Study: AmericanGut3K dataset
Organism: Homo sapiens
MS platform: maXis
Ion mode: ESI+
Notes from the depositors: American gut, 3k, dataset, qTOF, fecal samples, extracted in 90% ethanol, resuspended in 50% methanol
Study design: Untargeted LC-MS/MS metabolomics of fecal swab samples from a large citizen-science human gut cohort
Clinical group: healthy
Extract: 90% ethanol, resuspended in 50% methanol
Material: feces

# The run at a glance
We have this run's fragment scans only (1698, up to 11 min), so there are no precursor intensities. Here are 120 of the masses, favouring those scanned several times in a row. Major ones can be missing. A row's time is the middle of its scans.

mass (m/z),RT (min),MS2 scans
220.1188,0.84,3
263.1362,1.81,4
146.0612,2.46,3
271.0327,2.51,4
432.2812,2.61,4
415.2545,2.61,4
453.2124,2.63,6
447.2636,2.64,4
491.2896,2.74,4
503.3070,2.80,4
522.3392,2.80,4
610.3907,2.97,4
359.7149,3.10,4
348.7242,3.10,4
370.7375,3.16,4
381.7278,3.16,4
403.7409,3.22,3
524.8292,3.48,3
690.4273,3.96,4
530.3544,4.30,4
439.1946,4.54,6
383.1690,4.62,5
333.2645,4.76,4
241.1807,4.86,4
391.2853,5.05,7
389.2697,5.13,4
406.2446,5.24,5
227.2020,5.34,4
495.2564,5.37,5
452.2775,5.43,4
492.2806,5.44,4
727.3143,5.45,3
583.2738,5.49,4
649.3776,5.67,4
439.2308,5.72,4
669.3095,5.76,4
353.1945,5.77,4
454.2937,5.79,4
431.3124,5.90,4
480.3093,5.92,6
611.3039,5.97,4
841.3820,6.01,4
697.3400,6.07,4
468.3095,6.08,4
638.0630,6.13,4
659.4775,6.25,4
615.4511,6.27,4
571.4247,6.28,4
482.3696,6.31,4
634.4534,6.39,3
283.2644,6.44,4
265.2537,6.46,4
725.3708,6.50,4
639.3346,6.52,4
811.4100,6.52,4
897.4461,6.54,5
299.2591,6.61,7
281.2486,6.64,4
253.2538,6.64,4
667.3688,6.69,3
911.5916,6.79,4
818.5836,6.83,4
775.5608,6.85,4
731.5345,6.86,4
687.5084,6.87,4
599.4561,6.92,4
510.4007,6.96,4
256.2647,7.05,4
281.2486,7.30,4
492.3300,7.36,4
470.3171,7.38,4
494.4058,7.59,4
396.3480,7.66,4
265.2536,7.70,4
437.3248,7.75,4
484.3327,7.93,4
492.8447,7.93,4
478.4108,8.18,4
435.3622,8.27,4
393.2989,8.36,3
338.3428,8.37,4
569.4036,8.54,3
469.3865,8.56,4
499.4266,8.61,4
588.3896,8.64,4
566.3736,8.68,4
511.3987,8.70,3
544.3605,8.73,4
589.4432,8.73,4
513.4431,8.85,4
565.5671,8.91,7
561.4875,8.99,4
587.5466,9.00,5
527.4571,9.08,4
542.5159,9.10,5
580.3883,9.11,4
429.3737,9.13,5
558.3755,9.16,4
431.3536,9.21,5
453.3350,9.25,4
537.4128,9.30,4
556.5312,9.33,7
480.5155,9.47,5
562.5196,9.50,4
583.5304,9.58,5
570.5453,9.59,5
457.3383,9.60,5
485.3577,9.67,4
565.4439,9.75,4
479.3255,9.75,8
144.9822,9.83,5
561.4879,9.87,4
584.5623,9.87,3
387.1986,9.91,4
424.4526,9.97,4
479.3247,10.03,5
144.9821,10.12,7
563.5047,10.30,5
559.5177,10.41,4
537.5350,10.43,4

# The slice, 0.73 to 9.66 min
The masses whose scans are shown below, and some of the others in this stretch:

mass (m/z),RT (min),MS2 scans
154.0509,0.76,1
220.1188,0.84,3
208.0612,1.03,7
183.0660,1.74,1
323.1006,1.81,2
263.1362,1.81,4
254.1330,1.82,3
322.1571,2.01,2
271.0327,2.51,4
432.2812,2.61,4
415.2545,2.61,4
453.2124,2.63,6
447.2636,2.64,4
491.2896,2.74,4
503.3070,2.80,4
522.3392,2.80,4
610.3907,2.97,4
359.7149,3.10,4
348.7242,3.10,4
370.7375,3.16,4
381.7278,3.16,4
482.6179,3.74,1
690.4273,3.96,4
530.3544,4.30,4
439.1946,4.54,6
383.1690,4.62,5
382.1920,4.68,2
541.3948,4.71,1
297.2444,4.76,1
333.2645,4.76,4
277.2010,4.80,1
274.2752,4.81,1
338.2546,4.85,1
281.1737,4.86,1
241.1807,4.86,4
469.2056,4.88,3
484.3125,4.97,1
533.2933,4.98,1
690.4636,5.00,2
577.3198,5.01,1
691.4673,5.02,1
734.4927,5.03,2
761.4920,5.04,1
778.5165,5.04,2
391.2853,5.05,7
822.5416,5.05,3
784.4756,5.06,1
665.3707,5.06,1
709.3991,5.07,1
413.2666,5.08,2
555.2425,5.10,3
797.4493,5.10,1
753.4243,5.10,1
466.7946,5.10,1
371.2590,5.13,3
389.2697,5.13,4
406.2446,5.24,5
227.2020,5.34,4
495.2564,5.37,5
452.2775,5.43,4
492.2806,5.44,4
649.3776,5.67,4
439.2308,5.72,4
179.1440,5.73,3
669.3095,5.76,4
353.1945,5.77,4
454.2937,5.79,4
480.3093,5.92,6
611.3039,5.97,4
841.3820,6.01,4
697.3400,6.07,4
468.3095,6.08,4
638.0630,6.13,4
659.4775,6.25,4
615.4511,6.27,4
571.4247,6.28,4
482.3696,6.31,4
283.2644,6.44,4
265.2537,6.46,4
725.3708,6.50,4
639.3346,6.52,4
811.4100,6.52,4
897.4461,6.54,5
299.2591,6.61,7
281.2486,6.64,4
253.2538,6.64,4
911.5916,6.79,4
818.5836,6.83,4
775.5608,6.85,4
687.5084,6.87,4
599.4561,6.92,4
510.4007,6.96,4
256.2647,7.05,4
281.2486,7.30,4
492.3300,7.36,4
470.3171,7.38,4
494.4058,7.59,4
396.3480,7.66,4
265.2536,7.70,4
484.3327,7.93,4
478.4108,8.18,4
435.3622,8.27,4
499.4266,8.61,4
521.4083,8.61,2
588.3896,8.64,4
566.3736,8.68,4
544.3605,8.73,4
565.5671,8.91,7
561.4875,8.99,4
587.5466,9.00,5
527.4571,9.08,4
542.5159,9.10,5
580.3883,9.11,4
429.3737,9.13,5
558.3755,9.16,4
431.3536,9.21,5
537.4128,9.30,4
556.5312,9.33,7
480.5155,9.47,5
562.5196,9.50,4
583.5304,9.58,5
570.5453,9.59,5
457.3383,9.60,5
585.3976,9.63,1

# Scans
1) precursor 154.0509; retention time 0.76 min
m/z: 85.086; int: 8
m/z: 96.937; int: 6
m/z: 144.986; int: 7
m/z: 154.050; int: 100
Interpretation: Ion formula probably C7H8NO3+. A better scan would help confirm this.

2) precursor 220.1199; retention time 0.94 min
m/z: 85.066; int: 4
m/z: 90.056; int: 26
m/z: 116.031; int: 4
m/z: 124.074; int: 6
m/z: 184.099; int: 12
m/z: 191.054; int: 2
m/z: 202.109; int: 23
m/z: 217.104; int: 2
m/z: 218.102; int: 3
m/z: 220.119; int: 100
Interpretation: Losses from the precursor: H2O to 202.109, 2 H2O to 184.099. Low-mass fragments fit 90.056 C3H8NO2+.

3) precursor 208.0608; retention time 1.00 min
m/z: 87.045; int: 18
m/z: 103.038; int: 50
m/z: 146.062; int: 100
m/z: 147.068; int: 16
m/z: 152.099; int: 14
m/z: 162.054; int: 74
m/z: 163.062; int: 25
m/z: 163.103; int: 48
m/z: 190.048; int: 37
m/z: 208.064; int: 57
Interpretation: Losses from the precursor: CH2O2 to 162.054. Low-mass fragments fit 87.045 C4H7O2+.

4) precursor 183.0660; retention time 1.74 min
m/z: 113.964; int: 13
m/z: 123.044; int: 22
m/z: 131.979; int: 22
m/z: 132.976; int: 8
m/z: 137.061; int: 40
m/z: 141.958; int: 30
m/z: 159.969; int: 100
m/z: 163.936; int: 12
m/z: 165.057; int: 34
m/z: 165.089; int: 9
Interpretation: The ion is C9H11O4+. A better scan would help confirm this. Some main peaks are unassigned, so the spectrum may be mixed.

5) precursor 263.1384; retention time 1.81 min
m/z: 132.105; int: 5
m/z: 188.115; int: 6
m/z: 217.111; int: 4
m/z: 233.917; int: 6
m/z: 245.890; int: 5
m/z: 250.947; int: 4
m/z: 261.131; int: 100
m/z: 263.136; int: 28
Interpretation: Ion formula probably C14H19N2O3+. Another ion of the same compound would help confirm this.

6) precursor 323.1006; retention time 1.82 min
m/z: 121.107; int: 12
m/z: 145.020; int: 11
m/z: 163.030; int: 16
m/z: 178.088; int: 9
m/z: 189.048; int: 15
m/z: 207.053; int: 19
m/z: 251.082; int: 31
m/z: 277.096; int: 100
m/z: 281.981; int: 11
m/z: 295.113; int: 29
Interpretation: C18H15N2O4+; most likely C18H14N2O4 as [M+H]+. No structure assigned. A better scan would help confirm this. Estimated probability 0.75.
Annotated peaks:
  m/z 207.053 C10H9NO4+•
  m/z 251.082 C15H11N2O2+ (C3H4O2 lost)
  m/z 277.096 C17H13N2O2+ (CH2O2 lost)

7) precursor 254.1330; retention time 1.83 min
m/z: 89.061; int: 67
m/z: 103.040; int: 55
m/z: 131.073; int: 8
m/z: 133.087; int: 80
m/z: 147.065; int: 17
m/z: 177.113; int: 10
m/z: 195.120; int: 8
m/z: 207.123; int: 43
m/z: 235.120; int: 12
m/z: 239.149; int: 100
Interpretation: Not annotated.

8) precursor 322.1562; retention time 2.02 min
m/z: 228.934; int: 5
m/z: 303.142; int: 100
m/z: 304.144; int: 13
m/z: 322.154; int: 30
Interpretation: Ion formula probably C19H20N3O2+. A better scan would help confirm this.

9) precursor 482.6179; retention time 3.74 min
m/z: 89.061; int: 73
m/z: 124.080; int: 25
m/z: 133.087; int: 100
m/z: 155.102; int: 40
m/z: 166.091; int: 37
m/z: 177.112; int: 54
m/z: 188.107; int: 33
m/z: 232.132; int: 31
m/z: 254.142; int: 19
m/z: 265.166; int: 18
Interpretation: Unknown.

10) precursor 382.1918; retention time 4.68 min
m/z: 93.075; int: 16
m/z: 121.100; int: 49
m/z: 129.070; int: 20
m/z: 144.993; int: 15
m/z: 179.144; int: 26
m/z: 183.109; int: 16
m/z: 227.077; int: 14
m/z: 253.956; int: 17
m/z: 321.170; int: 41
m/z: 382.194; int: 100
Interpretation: Ion formula probably C22H25FN3O2+. A better scan would help confirm this.

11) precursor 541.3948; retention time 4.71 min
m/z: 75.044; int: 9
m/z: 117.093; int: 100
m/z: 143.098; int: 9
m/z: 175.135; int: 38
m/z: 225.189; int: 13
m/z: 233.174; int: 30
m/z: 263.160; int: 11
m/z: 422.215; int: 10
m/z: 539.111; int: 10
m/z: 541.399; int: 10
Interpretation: The ion is C27H57O10+. Some main peaks are unassigned, so the spectrum may be mixed.

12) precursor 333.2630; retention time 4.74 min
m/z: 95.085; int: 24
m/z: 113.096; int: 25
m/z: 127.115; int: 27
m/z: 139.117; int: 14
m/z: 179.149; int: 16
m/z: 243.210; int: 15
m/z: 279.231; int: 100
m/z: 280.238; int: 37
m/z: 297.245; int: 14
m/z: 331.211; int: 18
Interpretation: C18H37O5+; most likely C18H36O5 as [M+H]+. No structure assigned. Estimated probability 0.79. Likely class: Fatty Acyls.
Ranked candidates for C18H36O5 [M+H]+:
  0.05 Isophloionolic acid, O=C(O)CCCCCCCC(O)C(O)CCCCCCCCO
  0.04 9,10,13-trihydroxystearic acid, CCCCCC(O)CCC(O)C(O)CCCCCCCC(=O)O
  0.03 9,10,12-trihydroxyoctadecanoic acid, CCCCCCC(O)CC(O)C(O)CCCCCCCC(=O)O
  0.88 other
Annotated peaks:
  m/z 95.085 C7H11+
  m/z 113.096 C7H13O+
  m/z 243.210 C18H27+
  m/z 279.231 C18H31O2+ (3 H2O lost)

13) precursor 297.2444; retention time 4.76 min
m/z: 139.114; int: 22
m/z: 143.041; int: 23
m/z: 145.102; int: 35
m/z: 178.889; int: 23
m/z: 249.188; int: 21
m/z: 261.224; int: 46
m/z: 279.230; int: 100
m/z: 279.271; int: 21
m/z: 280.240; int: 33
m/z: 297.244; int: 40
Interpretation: The ion is C18H33O3+. A better scan would help confirm this. Some main peaks are unassigned, so the spectrum may be mixed.

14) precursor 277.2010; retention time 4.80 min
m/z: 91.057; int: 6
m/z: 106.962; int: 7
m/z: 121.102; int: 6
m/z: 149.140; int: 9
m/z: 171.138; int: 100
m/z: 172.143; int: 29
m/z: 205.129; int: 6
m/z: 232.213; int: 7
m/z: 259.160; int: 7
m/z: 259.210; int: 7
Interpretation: Ion formula probably C14H29O5+. A better scan would help confirm this. Estimated probability 0.79.
Annotated peaks:
  m/z 171.138 C10H19O2+ (C4H10O3 lost)

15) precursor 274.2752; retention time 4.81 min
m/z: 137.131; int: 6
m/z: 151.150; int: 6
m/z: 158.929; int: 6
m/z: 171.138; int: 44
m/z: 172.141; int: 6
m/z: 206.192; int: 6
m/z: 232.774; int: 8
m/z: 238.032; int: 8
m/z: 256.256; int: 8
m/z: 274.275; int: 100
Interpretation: The ion is C16H36NO2+. A better scan would help confirm this.

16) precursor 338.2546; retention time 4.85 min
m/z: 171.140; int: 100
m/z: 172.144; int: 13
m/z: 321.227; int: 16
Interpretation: The ion is C16H36NO6+. Another ion of the same compound would help confirm this. Some main peaks are unassigned, so the spectrum may be mixed.

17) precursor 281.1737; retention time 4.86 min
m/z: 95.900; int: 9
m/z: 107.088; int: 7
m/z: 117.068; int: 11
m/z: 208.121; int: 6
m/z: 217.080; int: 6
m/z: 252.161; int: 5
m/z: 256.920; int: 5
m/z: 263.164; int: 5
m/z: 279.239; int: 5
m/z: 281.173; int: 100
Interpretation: Ion formula probably C14H26NaO4+. A better scan would help confirm this.

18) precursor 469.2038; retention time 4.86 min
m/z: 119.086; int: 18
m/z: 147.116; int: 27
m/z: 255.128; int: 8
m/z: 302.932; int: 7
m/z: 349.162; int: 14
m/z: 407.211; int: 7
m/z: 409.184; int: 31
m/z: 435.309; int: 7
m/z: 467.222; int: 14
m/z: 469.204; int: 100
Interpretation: Ion formula probably C21H34NaO10+. Estimated probability 0.66.
Annotated peaks:
  m/z 119.086 C9H11+
  m/z 147.116 C11H15+
  m/z 469.204 C21H34NaO10+ (precursor)

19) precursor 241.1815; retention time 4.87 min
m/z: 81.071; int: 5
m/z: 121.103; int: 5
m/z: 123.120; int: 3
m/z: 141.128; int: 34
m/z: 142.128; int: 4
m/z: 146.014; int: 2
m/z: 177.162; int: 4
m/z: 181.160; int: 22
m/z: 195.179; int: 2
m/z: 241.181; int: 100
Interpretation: Ion formula probably C14H25O3+. A better scan would help confirm this.

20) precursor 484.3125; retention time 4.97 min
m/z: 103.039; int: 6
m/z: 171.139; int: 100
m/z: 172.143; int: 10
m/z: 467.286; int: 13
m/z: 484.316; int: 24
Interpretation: Losses from the precursor: NH3 to 467.286. Low-mass fragments fit 103.039 C4H7O3+.

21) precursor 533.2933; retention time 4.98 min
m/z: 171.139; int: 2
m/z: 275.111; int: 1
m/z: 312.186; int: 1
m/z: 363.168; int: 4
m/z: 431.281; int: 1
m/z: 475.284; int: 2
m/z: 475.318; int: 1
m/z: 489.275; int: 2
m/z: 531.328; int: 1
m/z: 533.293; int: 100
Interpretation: The ion is C24H46NaO11+. A better scan would help confirm this.

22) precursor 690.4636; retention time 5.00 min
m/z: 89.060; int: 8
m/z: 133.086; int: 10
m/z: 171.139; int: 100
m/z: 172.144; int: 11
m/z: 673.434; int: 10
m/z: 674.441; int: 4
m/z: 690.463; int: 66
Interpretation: The ion is C32H68NO14+.

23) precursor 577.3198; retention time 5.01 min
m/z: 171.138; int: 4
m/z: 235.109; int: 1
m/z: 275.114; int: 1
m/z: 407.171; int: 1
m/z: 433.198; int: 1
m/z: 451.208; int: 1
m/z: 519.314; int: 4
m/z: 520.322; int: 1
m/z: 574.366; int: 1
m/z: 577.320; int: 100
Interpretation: Ion formula probably C26H50NaO12+. Another ion of the same compound would help confirm this.

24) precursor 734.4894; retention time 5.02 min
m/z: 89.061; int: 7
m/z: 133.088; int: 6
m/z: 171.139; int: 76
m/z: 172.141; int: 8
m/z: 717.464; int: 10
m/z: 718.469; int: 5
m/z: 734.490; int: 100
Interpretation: Ion formula probably C34H72NO15+. Another ion of the same compound would help confirm this.

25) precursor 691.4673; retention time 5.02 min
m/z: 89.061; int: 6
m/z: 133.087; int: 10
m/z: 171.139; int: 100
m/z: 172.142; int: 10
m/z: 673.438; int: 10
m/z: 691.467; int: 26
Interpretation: The ion is C32H68NO14+. The selected precursor is its M+1 isotope peak.

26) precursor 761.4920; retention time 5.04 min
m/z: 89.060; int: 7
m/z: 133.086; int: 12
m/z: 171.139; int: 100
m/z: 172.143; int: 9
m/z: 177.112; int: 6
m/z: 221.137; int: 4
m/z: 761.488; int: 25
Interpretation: The ion is C36H73O16+.

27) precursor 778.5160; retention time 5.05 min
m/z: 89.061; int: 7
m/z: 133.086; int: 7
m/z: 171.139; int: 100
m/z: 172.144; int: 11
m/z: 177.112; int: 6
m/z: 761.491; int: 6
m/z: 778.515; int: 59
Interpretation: The ion is C36H76NO16+. Another ion of the same compound would help confirm this.

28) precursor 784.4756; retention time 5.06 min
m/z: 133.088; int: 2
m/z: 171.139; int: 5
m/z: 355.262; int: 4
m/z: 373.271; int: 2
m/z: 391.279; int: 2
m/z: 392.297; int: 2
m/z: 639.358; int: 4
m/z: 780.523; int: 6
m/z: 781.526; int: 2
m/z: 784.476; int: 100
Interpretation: Ion formula probably C36H72NaO16+. The selected precursor is its M+1 isotope peak.

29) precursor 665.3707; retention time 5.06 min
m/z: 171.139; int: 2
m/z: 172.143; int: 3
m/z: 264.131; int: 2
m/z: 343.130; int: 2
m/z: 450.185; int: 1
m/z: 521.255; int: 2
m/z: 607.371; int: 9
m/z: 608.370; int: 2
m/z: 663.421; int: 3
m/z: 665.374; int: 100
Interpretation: Ion formula probably C30H58NaO14+. Another ion of the same compound would help confirm this.

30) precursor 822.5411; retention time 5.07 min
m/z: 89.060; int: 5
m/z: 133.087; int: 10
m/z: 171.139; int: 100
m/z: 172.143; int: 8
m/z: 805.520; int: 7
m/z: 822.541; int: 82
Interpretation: Ion formula probably C38H80NO17+. Another ion of the same compound would help confirm this.

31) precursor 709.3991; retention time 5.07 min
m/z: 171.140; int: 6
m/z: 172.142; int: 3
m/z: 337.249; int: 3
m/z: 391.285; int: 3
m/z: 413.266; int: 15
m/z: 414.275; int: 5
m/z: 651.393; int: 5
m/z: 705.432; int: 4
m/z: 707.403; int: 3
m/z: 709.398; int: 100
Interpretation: The ion is C32H62NaO15+. Another ion of the same compound would help confirm this.

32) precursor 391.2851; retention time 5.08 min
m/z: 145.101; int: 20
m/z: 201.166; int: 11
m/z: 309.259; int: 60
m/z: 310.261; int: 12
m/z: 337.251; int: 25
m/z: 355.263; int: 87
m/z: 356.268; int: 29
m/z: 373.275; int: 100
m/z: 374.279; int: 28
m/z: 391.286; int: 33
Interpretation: Tentatively 12-Ketolithocholic acid, CC(CCC(=O)O)C1CCC2C3CCC4CC(O)CCC4(C)C3CC(=O)C12C (C24H38O4, [M+H]+). Estimated probability 0.59. Likely class: Steroids and steroid derivatives.
Ranked candidates for C24H38O4 [M+H]+:
  0.59 12-Ketolithocholic acid, CC(CCC(=O)O)C1CCC2C3CCC4CC(O)CCC4(C)C3CC(=O)C12C
  0.07 CC(CCC(=O)O)C1CCC2C3CCC4CCCCC4(C)C3C(=O)C(O)C12C
  0.04 3beta-Hydroxy-11-oxo-5beta-cholan-24-oic Acid, CC(CCC(=O)O)C1CCC2C3CCC4CC(O)CCC4(C)C3C(=O)CC12C
  0.04 3a,7k-chenodeoxy-cholic-acid, CC(CCC(=O)O)C1CCC2C3C(=O)CC4CC(O)CCC4(C)C3CCC12C
  0.04 7beta-Hydroxy-12-oxo-5beta-cholan-24-oic Acid, CC(CCC(=O)O)C1CCC2C3C(O)CC4CCCCC4(C)C3CC(=O)C12C
  0.22 other
Annotated peaks:
  m/z 145.101 C11H13+
  m/z 337.251 C24H33O+ (3 H2O lost)
  m/z 355.263 C24H35O2+ (2 H2O lost)
  m/z 373.275 C24H37O3+ (H2O lost)
  m/z 391.286 C24H39O4+ (precursor)

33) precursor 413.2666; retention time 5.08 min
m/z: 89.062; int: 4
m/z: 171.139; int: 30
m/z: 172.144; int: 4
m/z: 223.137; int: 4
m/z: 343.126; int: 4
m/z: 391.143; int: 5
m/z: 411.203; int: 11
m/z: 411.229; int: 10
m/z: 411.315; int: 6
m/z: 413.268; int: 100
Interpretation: Elutes with scan 32, and the two masses fit one molecule, C24H38O4, as [M+H]+ there and [M+Na]+ here. The ion is then C24H38NaO4+.

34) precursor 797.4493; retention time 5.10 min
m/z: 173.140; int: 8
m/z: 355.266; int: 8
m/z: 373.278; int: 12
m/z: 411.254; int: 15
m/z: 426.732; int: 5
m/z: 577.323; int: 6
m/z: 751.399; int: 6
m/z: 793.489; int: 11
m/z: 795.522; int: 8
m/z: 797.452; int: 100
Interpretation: Ion formula probably C36H70NaO17+. Another ion of the same compound would help confirm this.

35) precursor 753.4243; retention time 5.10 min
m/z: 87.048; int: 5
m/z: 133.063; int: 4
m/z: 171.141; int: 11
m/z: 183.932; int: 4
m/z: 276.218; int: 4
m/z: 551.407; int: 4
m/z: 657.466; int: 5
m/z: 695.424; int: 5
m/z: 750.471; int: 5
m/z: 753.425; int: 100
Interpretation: Ion formula probably C34H66NaO16+. Another ion of the same compound would help confirm this.

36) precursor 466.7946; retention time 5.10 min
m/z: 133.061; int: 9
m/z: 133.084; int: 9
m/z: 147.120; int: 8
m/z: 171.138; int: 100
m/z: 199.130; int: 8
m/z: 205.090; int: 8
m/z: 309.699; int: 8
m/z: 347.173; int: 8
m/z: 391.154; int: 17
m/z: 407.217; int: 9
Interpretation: Low-mass fragments fit 171.138 C10H19O2+.

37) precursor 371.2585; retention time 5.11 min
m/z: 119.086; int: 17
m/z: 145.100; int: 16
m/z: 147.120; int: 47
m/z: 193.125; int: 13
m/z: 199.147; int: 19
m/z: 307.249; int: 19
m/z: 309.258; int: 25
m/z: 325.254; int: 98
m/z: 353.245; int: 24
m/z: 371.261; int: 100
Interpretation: Losses from the precursor: CH2O2 to 325.254. Low-mass fragments fit 145.100 C11H13+, 119.086 C9H11+.

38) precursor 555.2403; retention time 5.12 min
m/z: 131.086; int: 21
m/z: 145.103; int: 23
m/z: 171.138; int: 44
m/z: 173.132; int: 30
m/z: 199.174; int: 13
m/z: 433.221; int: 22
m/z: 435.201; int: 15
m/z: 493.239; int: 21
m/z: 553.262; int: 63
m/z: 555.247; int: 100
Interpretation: Low-mass fragments fit 173.132 C13H17+, 171.138 C10H19O2+, 131.086 C10H11+.

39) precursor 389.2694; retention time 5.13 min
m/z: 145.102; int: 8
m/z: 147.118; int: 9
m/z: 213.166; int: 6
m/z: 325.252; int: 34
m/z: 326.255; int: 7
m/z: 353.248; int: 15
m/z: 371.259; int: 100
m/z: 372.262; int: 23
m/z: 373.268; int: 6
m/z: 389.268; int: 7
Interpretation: The ion is C24H37O4+. A better scan would help confirm this. Estimated probability 0.97.
Ranked candidates for C24H36O4 [M+H]+:
  0.22 3,12-Diketocholanic acid, CC(CCC(=O)O)C1CCC2C3CCC4CC(=O)CCC4(C)C3CC(=O)C12C
  0.09 9(11),(5beta)-Cholenic acid-3alpha-ol-12-one, CC(CCC(=O)O)C1CCC2C3CCC4CC(O)CCC4(C)C3=CC(=O)C12C
  0.07 3beta-Hydroxy-7-oxochol-5-en-24-oic Acid, CC(CCC(=O)O)C1CCC2C3C(=O)C=C4CC(O)CCC4(C)C3CCC12C
  0.05 3,11-Dioxo-5beta-cholan-24-oic Acid, CC(CCC(=O)O)C1CCC2C3CCC4CC(=O)CCC4(C)C3C(=O)CC12C
  0.03 3,7-Diketocholanic acid, CC(CCC(=O)O)C1CCC2C3C(=O)CC4CC(=O)CCC4(C)C3CCC12C
  0.54 other
Annotated peaks:
  m/z 325.252 C23H33O+ (CH2O2 + H2O lost)
  m/z 353.248 C24H33O2+ (2 H2O lost)
  m/z 371.259 C24H35O3+ (H2O lost)
  m/z 389.268 C24H37O4+ (precursor)

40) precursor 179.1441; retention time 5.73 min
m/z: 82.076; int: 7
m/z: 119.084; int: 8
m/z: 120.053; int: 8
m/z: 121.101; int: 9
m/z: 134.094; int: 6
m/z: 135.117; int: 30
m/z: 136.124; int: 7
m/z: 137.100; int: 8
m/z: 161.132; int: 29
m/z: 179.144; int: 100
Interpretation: The ion is C12H19O+. A better scan would help confirm this. Estimated probability 0.93.
Annotated peaks:
  m/z 119.084 C9H11+ (C3H8O lost)
  m/z 121.101 C9H13+ (C3H6O lost)
  m/z 135.117 C10H15+ (C2H4O lost)
  m/z 161.132 C12H17+ (H2O lost)
  m/z 179.144 C12H19O+ (precursor)

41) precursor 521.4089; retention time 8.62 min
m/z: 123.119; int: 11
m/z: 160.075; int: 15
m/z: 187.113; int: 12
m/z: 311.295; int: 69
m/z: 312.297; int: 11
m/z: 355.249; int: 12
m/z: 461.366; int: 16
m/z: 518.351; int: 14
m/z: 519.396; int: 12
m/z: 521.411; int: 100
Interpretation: Tentative formulas, best first: C34H53N2O2+ 0.19.

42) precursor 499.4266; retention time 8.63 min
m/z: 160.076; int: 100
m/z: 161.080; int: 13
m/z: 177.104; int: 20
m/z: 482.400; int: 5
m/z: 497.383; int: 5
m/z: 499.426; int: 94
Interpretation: [M+H]+, C32H54N2O2, CCCCCCCCCCCCCCCCCCCCCC(=O)NCCc1c[nH]c2ccc(O)cc12, N-behenoyl-5-hydroxytryptamide [level 2] Chain isomers are possible.
Annotated peaks:
  m/z 160.076 C10H10NO+
  m/z 482.400 C32H52NO2+ (NH3 lost)
  m/z 499.426 C32H55N2O2+ (precursor)

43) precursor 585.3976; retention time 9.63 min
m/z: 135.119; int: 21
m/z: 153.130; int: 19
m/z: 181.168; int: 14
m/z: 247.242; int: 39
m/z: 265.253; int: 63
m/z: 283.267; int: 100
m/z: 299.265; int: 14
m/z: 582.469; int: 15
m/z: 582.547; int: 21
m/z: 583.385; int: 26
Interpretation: Unassigned.

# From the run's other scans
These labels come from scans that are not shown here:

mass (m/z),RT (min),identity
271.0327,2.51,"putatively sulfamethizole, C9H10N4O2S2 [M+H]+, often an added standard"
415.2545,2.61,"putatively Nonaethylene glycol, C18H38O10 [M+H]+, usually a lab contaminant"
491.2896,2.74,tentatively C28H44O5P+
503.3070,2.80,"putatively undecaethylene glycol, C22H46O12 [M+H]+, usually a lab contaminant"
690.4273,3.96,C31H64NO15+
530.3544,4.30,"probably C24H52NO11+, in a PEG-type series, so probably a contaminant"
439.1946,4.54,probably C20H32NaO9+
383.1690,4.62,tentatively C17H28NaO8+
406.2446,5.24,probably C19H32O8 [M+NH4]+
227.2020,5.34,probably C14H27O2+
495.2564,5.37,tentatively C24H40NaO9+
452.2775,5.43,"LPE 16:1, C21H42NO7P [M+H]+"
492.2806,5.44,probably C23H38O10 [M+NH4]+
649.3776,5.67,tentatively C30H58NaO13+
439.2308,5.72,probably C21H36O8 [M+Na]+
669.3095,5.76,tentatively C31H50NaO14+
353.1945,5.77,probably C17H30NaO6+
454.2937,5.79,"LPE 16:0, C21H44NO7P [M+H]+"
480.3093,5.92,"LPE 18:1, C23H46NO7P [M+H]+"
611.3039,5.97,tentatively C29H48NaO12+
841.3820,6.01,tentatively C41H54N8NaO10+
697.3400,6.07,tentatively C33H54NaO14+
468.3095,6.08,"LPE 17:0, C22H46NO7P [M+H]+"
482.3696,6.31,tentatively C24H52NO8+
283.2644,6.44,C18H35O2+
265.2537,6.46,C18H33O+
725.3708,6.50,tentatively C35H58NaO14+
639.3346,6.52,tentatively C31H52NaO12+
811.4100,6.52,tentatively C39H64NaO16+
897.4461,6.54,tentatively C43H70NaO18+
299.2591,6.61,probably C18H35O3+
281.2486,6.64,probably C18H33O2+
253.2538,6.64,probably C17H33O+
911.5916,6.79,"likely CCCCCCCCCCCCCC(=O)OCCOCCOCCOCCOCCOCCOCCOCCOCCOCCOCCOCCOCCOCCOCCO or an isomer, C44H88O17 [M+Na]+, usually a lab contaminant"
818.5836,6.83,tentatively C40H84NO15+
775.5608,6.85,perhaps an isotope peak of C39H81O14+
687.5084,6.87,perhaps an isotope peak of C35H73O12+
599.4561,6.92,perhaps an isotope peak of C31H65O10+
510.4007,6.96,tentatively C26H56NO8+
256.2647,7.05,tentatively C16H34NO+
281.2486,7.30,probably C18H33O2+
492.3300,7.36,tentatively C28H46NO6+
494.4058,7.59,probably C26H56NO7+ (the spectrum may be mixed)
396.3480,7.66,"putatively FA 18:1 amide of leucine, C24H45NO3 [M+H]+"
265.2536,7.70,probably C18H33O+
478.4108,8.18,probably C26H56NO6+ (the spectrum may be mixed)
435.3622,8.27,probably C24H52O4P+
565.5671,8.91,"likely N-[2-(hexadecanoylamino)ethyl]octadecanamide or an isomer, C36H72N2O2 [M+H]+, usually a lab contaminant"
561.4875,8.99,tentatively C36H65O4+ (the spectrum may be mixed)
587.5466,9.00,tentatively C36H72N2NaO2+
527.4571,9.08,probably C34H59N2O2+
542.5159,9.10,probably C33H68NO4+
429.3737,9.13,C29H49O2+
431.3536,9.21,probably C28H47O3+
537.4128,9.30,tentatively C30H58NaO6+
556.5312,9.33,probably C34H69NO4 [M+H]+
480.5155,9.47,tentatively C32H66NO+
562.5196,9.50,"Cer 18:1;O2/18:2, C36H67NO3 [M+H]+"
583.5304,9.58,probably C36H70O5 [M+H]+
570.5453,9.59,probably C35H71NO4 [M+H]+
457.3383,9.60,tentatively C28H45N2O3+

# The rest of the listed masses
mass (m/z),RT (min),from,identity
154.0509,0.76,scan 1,tentatively C7H8NO3+
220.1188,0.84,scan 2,no label
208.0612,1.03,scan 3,no label
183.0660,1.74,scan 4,probably C9H11O4+ (the spectrum may be mixed)
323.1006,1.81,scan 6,probably C18H14N2O4 [M+H]+
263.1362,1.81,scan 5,tentatively C14H19N2O3+
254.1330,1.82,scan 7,no label
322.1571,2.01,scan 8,tentatively C19H20N3O2+
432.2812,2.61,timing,"probably [M+NH4]+ of the molecule that gives 415.2545 (putatively Nonaethylene glycol), usually a lab contaminant"
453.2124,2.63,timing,"probably [M+K]+ of the molecule that gives 415.2545 (putatively Nonaethylene glycol), usually a lab contaminant"
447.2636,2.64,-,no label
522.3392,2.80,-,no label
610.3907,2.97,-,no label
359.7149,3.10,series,"probably an ethoxylated polymer, in a series with steps of C2H4O"
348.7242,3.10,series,"probably an ethoxylated polymer, in a series with steps of C2H4O"
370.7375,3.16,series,"probably an ethoxylated polymer, in a series with steps of C2H4O"
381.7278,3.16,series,"probably an ethoxylated polymer, in a series with steps of C2H4O"
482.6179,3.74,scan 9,no label
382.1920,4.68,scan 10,tentatively C22H25FN3O2+
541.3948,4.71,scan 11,probably C27H57O10+ (the spectrum may be mixed)
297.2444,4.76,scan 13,probably C18H33O3+ (the spectrum may be mixed)
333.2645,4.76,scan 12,probably C18H36O5 [M+H]+
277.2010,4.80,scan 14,tentatively C14H29O5+
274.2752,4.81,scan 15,probably C16H36NO2+
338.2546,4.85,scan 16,probably C16H36NO6+ (the spectrum may be mixed)
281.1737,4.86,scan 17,tentatively C14H26NaO4+
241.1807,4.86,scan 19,tentatively C14H25O3+
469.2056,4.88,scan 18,tentatively C21H34NaO10+
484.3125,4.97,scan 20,no label
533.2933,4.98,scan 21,probably C24H46NaO11+
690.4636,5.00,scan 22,probably C32H68NO14+
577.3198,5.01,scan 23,tentatively C26H50NaO12+
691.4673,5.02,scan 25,perhaps an isotope peak of C32H68NO14+
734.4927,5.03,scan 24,tentatively C34H72NO15+
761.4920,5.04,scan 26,probably C36H73O16+
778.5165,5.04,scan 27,probably C36H76NO16+
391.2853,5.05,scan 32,"tentatively 12-Ketolithocholic acid, C24H38O4 [M+H]+"
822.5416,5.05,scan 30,tentatively C38H80NO17+
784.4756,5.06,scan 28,perhaps an isotope peak of C36H72NaO16+
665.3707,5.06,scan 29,tentatively C30H58NaO14+
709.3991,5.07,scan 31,probably C32H62NaO15+
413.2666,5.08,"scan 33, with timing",probably [M+Na]+ of the molecule that gives 391.2853 (tentatively 12-Ketolithocholic acid)
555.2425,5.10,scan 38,no label
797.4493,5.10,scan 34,tentatively C36H70NaO17+
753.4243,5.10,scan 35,tentatively C34H66NaO16+
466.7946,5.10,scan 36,no label
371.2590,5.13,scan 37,no label
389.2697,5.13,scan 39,probably C24H37O4+
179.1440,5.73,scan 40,probably C12H19O+
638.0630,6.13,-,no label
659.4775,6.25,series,"probably an ethoxylated polymer, in a series with steps of C2H4O"
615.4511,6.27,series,"probably an ethoxylated polymer, in a series with steps of C2H4O"
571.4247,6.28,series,"probably an ethoxylated polymer, in a series with steps of C2H4O"
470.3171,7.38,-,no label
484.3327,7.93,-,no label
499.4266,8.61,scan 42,"putatively N-behenoyl-5-hydroxytryptamide or an isomer, C32H54N2O2 [M+H]+"
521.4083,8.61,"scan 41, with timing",probably [M+Na]+ of the molecule that gives 499.4266 (putatively N-behenoyl-5-hydroxytryptamide or an isomer)
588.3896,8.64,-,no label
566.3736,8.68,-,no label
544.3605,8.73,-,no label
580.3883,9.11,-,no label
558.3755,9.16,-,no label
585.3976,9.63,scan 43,no label

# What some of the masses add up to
- At 2.61 min, 3 masses probably come from one molecule, putatively Nonaethylene glycol (C18H38O10), usually a lab contaminant: 415.2545 [M+H]+, 432.2812 [M+NH4]+ and 453.2124 [M+K]+.
- At 5.05 min, 2 masses probably come from one molecule, tentatively 12-Ketolithocholic acid (C24H38O4): 391.2853 [M+H]+ and 413.2666 [M+Na]+.
- At 8.61 min, 2 masses probably come from one molecule, putatively N-behenoyl-5-hydroxytryptamide or an isomer (C32H54N2O2): 499.4266 [M+H]+ and 521.4083 [M+Na]+.